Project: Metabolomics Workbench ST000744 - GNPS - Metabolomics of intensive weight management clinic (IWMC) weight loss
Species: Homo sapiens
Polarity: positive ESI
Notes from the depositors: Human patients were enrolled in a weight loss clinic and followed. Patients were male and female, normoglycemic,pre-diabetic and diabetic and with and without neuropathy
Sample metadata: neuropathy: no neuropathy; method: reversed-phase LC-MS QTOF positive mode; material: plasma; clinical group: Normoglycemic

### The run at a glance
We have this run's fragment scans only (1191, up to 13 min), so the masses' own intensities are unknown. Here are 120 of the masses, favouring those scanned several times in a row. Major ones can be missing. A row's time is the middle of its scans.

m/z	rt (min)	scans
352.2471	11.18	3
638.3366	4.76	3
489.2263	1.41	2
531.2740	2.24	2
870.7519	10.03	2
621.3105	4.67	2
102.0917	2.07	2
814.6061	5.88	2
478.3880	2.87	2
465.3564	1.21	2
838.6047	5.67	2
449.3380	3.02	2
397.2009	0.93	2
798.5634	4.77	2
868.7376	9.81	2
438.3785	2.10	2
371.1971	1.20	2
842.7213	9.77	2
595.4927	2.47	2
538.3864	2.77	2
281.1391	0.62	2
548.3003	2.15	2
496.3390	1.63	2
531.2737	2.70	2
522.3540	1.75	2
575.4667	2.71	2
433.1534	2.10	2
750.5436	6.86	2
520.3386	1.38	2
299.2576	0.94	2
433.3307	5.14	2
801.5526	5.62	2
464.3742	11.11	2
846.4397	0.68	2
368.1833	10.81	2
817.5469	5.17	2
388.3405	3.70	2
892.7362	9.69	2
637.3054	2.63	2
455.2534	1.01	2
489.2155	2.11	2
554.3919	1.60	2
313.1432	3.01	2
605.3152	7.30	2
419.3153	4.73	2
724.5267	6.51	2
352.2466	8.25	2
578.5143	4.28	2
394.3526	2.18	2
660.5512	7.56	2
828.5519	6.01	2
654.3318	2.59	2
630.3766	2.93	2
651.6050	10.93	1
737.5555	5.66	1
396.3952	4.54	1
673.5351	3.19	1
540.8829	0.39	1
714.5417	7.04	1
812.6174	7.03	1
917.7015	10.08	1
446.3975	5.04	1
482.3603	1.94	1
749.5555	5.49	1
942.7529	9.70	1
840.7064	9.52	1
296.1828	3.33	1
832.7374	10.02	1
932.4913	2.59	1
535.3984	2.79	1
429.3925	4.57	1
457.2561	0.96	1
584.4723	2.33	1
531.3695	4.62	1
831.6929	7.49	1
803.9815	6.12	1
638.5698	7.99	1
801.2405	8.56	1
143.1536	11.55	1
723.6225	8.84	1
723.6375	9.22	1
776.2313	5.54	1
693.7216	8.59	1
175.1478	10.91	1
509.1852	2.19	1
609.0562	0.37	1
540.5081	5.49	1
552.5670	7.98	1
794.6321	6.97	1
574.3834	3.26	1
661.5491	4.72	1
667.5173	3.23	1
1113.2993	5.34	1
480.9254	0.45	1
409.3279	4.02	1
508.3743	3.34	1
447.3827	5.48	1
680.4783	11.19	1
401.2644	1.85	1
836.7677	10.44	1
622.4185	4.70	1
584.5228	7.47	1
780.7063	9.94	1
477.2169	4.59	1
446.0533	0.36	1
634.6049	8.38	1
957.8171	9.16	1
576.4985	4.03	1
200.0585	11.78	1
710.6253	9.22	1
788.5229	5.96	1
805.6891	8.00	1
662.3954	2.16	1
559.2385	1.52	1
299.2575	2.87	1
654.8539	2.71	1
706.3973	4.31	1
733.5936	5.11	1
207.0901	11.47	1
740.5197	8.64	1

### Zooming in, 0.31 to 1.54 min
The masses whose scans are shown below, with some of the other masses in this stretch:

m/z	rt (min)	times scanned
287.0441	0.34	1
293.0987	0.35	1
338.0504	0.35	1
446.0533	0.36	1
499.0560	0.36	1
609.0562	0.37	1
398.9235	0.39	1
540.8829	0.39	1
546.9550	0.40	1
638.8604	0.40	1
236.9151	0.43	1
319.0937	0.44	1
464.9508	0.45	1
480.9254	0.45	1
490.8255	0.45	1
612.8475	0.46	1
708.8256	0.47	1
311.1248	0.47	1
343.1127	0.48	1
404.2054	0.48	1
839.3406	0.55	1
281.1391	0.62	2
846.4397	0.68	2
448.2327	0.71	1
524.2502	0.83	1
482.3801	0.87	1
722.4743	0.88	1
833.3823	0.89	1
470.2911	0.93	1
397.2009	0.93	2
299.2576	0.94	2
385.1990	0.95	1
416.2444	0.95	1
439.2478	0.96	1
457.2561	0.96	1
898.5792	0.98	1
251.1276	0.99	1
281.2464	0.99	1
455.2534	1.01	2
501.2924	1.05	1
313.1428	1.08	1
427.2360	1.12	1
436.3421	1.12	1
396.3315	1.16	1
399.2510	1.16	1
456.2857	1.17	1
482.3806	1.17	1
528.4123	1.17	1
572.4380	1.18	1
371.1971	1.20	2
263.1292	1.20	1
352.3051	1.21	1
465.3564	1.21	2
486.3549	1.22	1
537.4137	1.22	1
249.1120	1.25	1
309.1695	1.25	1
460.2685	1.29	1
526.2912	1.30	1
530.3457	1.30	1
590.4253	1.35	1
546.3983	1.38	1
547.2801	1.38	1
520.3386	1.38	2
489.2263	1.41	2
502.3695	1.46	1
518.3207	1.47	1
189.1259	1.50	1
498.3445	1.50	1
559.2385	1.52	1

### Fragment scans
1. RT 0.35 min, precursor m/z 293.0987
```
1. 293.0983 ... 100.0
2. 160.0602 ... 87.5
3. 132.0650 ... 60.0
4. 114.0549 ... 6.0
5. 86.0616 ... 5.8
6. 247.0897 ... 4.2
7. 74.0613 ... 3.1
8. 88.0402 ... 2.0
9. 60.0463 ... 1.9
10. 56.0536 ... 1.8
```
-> C10H16N2O8, seen as [M+H]+. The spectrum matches EDTA, O=C(O)CN(CCN(CC(=O)O)CC(=O)O)CC(=O)O (MSI level 2). Compound class: Organic acids and derivatives / Carboxylic acids and derivatives.
Peaks: m/z 293.0983 precursor | m/z 160.0602 C6H10NO4+ | m/z 132.0650 C5H10NO3+ | m/z 114.0549 C5H8NO2+ | m/z 88.0402 C3H6NO2+

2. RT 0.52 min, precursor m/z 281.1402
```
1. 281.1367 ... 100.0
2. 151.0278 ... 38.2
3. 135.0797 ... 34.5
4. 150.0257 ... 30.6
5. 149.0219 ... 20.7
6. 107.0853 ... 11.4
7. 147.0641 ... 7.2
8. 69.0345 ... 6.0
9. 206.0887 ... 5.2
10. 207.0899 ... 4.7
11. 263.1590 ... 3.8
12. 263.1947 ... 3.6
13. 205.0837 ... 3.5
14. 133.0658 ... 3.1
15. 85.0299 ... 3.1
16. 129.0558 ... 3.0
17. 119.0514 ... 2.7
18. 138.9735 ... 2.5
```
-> Low-mass fragments fit 107.0853 C8H11+.

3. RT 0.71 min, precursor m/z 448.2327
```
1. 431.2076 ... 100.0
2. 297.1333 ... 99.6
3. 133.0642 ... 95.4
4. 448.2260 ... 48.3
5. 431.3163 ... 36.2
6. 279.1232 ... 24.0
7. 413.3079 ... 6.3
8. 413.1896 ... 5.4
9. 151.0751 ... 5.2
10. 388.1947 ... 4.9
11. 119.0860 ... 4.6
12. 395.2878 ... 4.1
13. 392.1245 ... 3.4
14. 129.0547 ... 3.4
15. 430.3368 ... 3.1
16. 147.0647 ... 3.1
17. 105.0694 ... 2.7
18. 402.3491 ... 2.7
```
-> C24H34NO7+; most likely C24H30O7 as [M+NH4]+. No structure assigned.
Peaks: m/z 431.2076 C24H31O7+ (loss of NH3) | m/z 297.1333 C15H21O6+ | m/z 279.1232 C15H19O5+ | m/z 151.0751 C9H11O2+ | m/z 133.0642 C9H9O+ | m/z 119.0860 C9H11+

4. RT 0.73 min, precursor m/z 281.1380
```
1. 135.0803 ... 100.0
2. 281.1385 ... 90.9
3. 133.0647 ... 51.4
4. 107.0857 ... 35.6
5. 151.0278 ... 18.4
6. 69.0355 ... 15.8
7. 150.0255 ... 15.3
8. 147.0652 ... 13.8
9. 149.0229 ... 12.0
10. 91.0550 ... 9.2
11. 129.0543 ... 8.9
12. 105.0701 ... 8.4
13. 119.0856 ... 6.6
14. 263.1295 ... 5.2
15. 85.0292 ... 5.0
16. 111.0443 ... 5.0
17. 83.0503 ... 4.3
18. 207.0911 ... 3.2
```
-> The ion is C15H21O5+.
Peaks: m/z 281.1385 precursor | m/z 149.0229 C8H5O3+ | m/z 147.0652 C6H11O4+ | m/z 135.0803 C9H11O+ | m/z 133.0647 C9H9O+ | m/z 129.0543 C6H9O3+ | m/z 119.0856 C9H11+ | m/z 111.0443 C6H7O2+ | m/z 107.0857 C8H11+ | m/z 105.0701 C8H9+ | m/z 91.0550 C7H7+ | m/z 85.0292 C4H5O2+

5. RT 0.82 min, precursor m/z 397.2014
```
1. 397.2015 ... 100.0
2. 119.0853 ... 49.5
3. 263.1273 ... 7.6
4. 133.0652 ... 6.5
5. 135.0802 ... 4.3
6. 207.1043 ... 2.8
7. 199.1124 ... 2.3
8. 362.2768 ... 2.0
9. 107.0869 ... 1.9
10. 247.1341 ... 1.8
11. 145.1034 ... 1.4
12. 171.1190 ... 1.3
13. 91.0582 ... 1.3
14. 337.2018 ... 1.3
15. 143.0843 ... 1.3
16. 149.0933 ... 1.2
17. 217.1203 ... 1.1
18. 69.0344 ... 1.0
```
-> The ion is C24H29O5+.
Peaks: m/z 397.2015 precursor | m/z 263.1273 C15H19O4+ | m/z 199.1124 C14H15O+ | m/z 135.0802 C9H11O+ | m/z 133.0652 C9H9O+ | m/z 119.0853 C9H11+
Chance of each structure for C24H30O6 [M+H-H2O]+: Dimethyldibenzylidene sorbitol, Cc1ccc(C2OC3COC(c4ccc(C)c(C)c4)OC3C(C(O)CO)O2)cc1C 0.21 | Cc1ccc(C)c(C2OC3COC(c4cc(C)ccc4C)OC3C(C(O)CO)O2)c1 0.04 | other 0.75

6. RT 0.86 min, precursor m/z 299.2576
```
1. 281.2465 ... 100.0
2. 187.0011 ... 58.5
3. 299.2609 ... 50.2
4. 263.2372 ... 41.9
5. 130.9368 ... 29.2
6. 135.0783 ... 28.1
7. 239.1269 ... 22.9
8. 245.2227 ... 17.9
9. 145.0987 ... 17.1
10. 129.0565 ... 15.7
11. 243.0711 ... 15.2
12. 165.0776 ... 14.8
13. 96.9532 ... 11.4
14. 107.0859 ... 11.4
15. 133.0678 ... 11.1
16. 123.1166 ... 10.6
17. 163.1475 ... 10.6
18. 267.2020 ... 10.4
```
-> Precursor loses H2O to 281.2465, 2 H2O to 263.2372. Low-mass fragments fit 123.1166 C9H15+.

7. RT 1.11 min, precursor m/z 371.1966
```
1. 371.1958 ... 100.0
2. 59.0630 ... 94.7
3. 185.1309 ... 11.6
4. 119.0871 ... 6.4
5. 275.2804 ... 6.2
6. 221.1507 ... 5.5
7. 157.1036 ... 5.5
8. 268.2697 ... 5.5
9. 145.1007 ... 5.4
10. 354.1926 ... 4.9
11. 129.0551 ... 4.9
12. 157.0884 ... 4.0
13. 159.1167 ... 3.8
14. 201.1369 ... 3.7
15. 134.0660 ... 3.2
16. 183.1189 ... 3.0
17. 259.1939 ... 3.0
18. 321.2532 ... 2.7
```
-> Ion formula probably C21H27N2O4+. Another ion of the same compound would help confirm this.

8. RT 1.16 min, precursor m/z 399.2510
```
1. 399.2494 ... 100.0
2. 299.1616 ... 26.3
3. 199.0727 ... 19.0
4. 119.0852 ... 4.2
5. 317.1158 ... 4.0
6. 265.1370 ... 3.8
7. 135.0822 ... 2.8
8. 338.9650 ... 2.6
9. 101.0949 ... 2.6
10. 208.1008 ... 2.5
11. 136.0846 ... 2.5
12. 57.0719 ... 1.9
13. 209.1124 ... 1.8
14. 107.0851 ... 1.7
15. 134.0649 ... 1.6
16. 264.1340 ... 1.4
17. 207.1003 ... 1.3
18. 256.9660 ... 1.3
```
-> [M+H]+ of C18H39O7P, probably Tri(butoxyethyl)phosphate, CCCCOCCOP(=O)(OCCOCCCC)OCCOCCCC. Likely class: Organic phosphoric acids and derivatives.
Peaks: m/z 399.2494 precursor | m/z 299.1616 C12H28O6P+ | m/z 207.1003 C12H15O3+ | m/z 199.0727 C6H16O5P+ | m/z 119.0852 C9H11+ | m/z 107.0851 C8H11+
Chance of each structure for C18H39O7P [M+H]+: Tri(butoxyethyl)phosphate, CCCCOCCOP(=O)(OCCOCCCC)OCCOCCCC 0.82 | other 0.18

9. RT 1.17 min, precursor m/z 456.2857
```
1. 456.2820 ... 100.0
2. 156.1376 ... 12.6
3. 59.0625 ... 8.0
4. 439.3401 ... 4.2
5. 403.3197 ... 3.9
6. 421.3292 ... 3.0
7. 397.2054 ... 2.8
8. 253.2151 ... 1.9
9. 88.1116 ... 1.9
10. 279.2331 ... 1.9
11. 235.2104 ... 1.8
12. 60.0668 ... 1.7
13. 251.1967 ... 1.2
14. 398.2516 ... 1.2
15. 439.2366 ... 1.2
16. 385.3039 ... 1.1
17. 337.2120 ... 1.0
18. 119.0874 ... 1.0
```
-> Low-mass fragments fit 88.1116 C5H14N+.

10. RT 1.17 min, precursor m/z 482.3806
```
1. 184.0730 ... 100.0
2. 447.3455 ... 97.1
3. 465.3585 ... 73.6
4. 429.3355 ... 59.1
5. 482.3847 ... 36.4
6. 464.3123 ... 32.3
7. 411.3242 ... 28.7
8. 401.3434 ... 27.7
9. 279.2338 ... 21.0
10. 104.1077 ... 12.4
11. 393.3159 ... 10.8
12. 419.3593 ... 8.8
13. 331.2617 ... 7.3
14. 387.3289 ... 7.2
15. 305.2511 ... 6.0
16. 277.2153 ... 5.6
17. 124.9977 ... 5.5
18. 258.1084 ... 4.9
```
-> Precursor loses H2O + NH3 to 447.3455. Low-mass fragments fit 104.1077 C5H14NO+.

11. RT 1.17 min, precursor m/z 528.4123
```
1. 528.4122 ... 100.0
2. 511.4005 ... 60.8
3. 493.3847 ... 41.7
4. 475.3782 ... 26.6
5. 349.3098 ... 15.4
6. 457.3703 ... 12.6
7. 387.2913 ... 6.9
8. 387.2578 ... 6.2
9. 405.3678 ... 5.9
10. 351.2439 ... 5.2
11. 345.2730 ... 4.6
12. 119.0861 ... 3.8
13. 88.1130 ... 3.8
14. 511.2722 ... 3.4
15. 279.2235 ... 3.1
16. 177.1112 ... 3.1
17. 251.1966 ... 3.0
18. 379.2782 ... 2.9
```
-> Ion formula probably C26H58NO9+. A better scan would help confirm this.

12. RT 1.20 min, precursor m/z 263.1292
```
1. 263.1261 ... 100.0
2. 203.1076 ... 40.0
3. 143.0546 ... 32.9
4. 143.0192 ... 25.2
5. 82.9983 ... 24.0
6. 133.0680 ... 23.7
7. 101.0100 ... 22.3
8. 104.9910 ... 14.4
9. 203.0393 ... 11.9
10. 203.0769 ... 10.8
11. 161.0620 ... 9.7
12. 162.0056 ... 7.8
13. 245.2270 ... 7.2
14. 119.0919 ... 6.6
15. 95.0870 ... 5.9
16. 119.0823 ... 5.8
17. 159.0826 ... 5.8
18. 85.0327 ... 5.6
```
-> Ion formula probably C15H19O4+. This spectrum alone may not be enough to confirm it.

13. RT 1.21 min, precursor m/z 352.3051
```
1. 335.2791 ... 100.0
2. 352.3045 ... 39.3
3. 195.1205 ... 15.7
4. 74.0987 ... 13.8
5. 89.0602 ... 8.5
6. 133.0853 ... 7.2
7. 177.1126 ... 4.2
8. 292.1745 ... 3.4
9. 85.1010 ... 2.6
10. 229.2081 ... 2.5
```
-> C18H42NO5+; most likely C18H38O5 as [M+NH4]+. No structure assigned. Likely class: Organooxygen compounds.
Peaks: m/z 352.3045 precursor | m/z 335.2791 C18H39O5+ (loss of NH3)
Chance of each structure for C18H38O5 [M+NH4]+: 2-[2-[2-(2-decoxyethoxy)ethoxy]ethoxy]ethanol, CCCCCCCCCCOCCOCCOCCOCCO 0.49 | 2-[2-[2-[2-(8-methylnonoxy)ethoxy]ethoxy]ethoxy]ethanol, CC(C)CCCCCCCOCCOCCOCCOCCO 0.04 | other 0.47

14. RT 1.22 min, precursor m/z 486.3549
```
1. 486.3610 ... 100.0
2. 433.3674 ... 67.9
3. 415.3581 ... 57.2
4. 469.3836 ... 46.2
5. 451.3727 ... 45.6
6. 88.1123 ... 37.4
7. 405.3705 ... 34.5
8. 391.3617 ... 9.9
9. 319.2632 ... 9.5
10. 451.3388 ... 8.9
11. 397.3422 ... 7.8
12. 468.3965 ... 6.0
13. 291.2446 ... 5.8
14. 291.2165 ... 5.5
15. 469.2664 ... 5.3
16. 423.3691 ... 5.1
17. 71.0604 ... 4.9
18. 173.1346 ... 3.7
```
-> Low-mass fragments fit 88.1123 C5H14N+, 71.0604 C3H7N2+.

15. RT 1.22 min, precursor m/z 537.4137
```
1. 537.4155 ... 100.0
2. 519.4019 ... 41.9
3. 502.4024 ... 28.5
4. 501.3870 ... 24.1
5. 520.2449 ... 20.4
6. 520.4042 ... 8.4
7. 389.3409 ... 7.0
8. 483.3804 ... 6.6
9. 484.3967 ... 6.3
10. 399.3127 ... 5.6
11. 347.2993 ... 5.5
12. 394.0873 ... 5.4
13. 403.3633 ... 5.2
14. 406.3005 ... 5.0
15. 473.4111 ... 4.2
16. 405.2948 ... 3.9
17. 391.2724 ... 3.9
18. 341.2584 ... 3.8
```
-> C32H57O6+; most likely C32H56O6 as [M+H]+. No structure assigned.

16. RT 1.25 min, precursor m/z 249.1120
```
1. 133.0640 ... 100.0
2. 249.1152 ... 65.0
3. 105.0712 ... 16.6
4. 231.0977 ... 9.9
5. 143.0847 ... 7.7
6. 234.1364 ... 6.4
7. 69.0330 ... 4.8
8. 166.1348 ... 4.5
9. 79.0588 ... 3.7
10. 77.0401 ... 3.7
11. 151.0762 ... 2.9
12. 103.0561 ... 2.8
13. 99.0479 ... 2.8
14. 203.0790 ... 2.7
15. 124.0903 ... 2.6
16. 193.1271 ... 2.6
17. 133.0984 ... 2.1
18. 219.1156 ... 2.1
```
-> Tentative formulas, best first: C14H17O4+ 0.86. If right, neutral C14H16O4, [M+H]+. Assuming C14H17O4+: fragments: 143.0847 C11H11+, 133.0640 C9H9O+, 69.0330 C4H5O+.

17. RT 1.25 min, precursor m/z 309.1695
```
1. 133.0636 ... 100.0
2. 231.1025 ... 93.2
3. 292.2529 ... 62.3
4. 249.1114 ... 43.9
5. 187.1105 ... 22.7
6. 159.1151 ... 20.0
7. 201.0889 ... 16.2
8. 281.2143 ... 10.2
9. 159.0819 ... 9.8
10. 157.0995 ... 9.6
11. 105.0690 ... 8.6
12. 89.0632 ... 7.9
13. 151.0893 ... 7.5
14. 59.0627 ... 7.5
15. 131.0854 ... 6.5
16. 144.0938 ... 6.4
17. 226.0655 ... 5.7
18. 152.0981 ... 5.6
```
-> Ion formula probably C17H25O5+. A better scan would help confirm this.

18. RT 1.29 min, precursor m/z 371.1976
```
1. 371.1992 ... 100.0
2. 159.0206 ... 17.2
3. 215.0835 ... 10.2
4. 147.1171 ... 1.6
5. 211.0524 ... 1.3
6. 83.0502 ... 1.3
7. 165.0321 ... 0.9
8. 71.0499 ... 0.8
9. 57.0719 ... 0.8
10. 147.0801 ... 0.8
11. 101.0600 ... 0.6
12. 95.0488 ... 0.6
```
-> Likely metal adduct ion.

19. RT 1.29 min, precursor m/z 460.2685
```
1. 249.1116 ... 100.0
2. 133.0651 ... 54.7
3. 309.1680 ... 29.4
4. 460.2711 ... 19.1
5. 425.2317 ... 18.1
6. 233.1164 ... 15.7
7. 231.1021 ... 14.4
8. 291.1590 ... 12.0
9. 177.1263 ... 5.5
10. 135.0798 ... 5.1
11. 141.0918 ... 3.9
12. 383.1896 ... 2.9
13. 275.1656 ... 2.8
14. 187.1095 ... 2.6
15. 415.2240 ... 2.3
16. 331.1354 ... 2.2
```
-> C26H38NO6+; most likely C26H34O6 as [M+NH4]+. No structure assigned.
Peaks: m/z 460.2711 precursor | m/z 425.2317 C26H33O5+ (loss of H2O + NH3) | m/z 309.1680 C17H25O5+ | m/z 291.1590 C17H23O4+ | m/z 249.1116 C14H17O4+ | m/z 233.1164 C14H17O3+ | m/z 231.1021 C14H15O3+ | m/z 177.1263 C12H17O+ | m/z 135.0798 C9H11O+ | m/z 133.0651 C9H9O+

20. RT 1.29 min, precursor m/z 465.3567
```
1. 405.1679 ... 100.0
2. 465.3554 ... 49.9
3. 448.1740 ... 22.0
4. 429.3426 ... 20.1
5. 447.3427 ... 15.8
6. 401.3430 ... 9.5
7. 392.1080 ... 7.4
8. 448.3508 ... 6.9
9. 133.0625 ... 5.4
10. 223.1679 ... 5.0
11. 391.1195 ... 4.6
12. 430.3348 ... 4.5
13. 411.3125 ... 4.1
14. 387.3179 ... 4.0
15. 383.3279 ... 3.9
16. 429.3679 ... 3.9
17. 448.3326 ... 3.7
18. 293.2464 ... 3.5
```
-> Ion formula probably C28H49O5+. A better scan would help confirm this.

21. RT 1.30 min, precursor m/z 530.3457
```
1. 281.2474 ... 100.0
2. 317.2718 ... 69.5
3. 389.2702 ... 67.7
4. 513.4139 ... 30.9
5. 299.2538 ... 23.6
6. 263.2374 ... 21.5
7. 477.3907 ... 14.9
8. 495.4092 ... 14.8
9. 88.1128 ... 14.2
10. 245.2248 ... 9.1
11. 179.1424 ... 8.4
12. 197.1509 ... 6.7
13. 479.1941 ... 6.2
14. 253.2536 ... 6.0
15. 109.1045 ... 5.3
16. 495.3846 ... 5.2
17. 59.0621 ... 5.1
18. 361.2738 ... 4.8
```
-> Low-mass fragments fit 88.1128 C5H14N+. Tentative formulas, best first: C31H48NO6+ 0.36.

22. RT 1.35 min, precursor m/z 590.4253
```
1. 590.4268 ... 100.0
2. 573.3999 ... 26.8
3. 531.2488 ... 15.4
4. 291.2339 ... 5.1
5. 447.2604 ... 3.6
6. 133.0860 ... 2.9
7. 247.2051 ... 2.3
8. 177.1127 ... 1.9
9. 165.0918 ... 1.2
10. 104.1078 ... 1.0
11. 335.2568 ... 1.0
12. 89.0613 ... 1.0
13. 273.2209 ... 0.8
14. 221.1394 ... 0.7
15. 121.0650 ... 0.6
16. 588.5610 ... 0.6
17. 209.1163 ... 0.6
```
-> [M+NH4]+ of C31H56O9; a weak lead is CCCCCCCCCc1ccc(OCCOCCOCCOCCOCCOCCOCCOCCO)cc1 or something close to it. Likely class: Phenol ethers.
Peaks: m/z 590.4268 precursor | m/z 573.3999 C31H57O9+ (loss of NH3) | m/z 447.2604 C22H39O9+ | m/z 247.2051 C17H27O+ | m/z 165.0918 C10H13O2+
Chance of each structure for C31H56O9 [M+NH4]+: CCCCCCCCCc1ccc(OCCOCCOCCOCCOCCOCCOCCOCCO)cc1 0.43 | CCCCCCC(C)(C)c1ccc(OCCOCCOCCOCCOCCOCCOCCOCCO)cc1 0.11 | CCCCC(CCCC)c1ccc(OCCOCCOCCOCCOCCOCCOCCOCCO)cc1 0.04 | CCC(C)CCC(CC)c1ccc(OCCOCCOCCOCCOCCOCCOCCOCCO)cc1 0.04 | other 0.38

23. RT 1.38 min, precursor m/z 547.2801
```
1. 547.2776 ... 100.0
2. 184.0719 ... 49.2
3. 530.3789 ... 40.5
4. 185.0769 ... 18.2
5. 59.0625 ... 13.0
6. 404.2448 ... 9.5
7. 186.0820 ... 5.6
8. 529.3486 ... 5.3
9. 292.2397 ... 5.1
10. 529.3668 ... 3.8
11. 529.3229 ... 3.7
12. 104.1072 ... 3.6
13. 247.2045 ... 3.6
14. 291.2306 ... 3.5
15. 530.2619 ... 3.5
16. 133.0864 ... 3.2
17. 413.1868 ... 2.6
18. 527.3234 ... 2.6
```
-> Low-mass fragments fit 133.0864 C6H13O3+, 104.1072 C5H14NO+.

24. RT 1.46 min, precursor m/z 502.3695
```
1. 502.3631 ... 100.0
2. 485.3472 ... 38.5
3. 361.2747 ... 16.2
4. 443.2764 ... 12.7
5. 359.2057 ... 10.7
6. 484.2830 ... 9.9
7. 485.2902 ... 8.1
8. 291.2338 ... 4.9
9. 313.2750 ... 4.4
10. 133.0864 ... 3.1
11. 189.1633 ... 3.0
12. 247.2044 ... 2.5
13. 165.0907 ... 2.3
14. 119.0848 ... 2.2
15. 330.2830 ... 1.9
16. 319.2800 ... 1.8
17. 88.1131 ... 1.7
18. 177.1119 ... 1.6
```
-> Low-mass fragments fit 133.0864 C6H13O3+, 119.0848 C9H11+.

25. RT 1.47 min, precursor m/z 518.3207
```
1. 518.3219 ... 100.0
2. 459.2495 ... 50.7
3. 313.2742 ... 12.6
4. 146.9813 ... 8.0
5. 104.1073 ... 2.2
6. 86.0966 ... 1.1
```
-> A weak lead: LPC 16:0, C24H50NO7P, [M+Na]+.
Peaks: m/z 518.3219 precursor | m/z 459.2495 C21H41NaO7P+ (loss of C3H9N) | m/z 313.2742 C19H37O3+ | m/z 146.9813 C2H5NaO4P+ | m/z 104.1073 C5H14NO+

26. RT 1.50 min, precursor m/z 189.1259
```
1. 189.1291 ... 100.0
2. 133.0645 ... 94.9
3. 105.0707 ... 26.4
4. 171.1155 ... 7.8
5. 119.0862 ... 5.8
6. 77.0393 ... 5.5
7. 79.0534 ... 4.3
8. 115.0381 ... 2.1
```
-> Precursor loses C4H8 to 133.0645. Low-mass fragments fit 119.0862 C9H11+.

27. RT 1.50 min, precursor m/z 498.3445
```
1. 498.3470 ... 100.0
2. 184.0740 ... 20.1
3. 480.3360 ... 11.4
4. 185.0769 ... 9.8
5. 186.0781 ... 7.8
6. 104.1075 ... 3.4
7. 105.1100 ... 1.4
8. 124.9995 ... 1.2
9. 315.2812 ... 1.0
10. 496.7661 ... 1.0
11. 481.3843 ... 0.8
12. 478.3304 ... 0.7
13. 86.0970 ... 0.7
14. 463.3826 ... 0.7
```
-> Ion formula probably C24H51NO7P+. What was isolated is the M+2 isotope of that ion.

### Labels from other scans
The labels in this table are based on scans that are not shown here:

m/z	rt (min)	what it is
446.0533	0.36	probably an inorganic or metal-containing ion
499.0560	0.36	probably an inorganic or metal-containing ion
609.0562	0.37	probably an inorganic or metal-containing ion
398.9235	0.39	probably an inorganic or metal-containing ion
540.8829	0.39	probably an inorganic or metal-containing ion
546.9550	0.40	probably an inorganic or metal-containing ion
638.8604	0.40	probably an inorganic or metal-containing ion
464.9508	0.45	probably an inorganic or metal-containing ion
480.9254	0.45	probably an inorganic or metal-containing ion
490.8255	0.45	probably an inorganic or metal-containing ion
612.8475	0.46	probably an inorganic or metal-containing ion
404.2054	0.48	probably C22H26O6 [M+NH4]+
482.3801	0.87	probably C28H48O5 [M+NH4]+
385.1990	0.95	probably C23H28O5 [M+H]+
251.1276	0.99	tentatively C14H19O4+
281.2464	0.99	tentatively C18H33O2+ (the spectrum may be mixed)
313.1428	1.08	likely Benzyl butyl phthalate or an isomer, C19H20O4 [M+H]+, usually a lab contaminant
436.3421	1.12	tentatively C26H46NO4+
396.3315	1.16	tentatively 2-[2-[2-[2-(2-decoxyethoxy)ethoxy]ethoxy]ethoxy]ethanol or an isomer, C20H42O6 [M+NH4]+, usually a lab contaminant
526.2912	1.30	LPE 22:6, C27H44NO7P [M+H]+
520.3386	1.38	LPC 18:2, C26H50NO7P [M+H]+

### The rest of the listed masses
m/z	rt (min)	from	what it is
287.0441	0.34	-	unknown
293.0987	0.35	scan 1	putatively EDTA, C10H16N2O8 [M+H]+, usually a lab contaminant
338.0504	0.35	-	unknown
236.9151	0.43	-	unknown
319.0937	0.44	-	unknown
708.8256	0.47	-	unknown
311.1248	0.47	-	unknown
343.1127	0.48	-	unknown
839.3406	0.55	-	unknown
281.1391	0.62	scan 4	C15H21O5+
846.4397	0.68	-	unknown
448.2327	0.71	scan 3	probably C24H30O7 [M+NH4]+
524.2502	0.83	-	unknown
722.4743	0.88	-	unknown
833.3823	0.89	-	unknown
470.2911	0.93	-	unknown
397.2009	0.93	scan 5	C24H29O5+
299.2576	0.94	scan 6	unknown
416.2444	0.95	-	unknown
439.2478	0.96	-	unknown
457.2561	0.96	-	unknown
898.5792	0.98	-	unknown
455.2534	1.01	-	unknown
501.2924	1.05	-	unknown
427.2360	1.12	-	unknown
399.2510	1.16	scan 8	likely Tri(butoxyethyl)phosphate, C18H39O7P [M+H]+, usually a lab contaminant
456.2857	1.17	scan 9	unknown
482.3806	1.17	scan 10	unknown
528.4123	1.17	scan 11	tentatively C26H58NO9+
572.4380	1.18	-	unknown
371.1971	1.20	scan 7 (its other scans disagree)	tentatively C21H27N2O4+
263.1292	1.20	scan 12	tentatively C15H19O4+
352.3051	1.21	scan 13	probably C18H38O5 [M+NH4]+
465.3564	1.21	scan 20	tentatively C28H49O5+
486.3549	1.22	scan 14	unknown
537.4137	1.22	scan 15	probably C32H56O6 [M+H]+
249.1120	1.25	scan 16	unknown
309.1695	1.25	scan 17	tentatively C17H25O5+
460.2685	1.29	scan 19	probably C26H34O6 [M+NH4]+
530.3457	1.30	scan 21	unknown
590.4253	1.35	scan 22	tentatively CCCCCCCCCc1ccc(OCCOCCOCCOCCOCCOCCOCCOCCO)cc1 or an isomer, C31H56O9 [M+NH4]+, usually a lab contaminant
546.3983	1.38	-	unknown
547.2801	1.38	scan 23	unknown
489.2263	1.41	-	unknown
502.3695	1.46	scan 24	unknown
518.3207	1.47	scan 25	tentatively LPC 16:0, C24H50NO7P [M+Na]+
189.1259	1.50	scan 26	unknown
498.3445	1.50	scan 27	perhaps an isotope peak of C24H51NO7P+
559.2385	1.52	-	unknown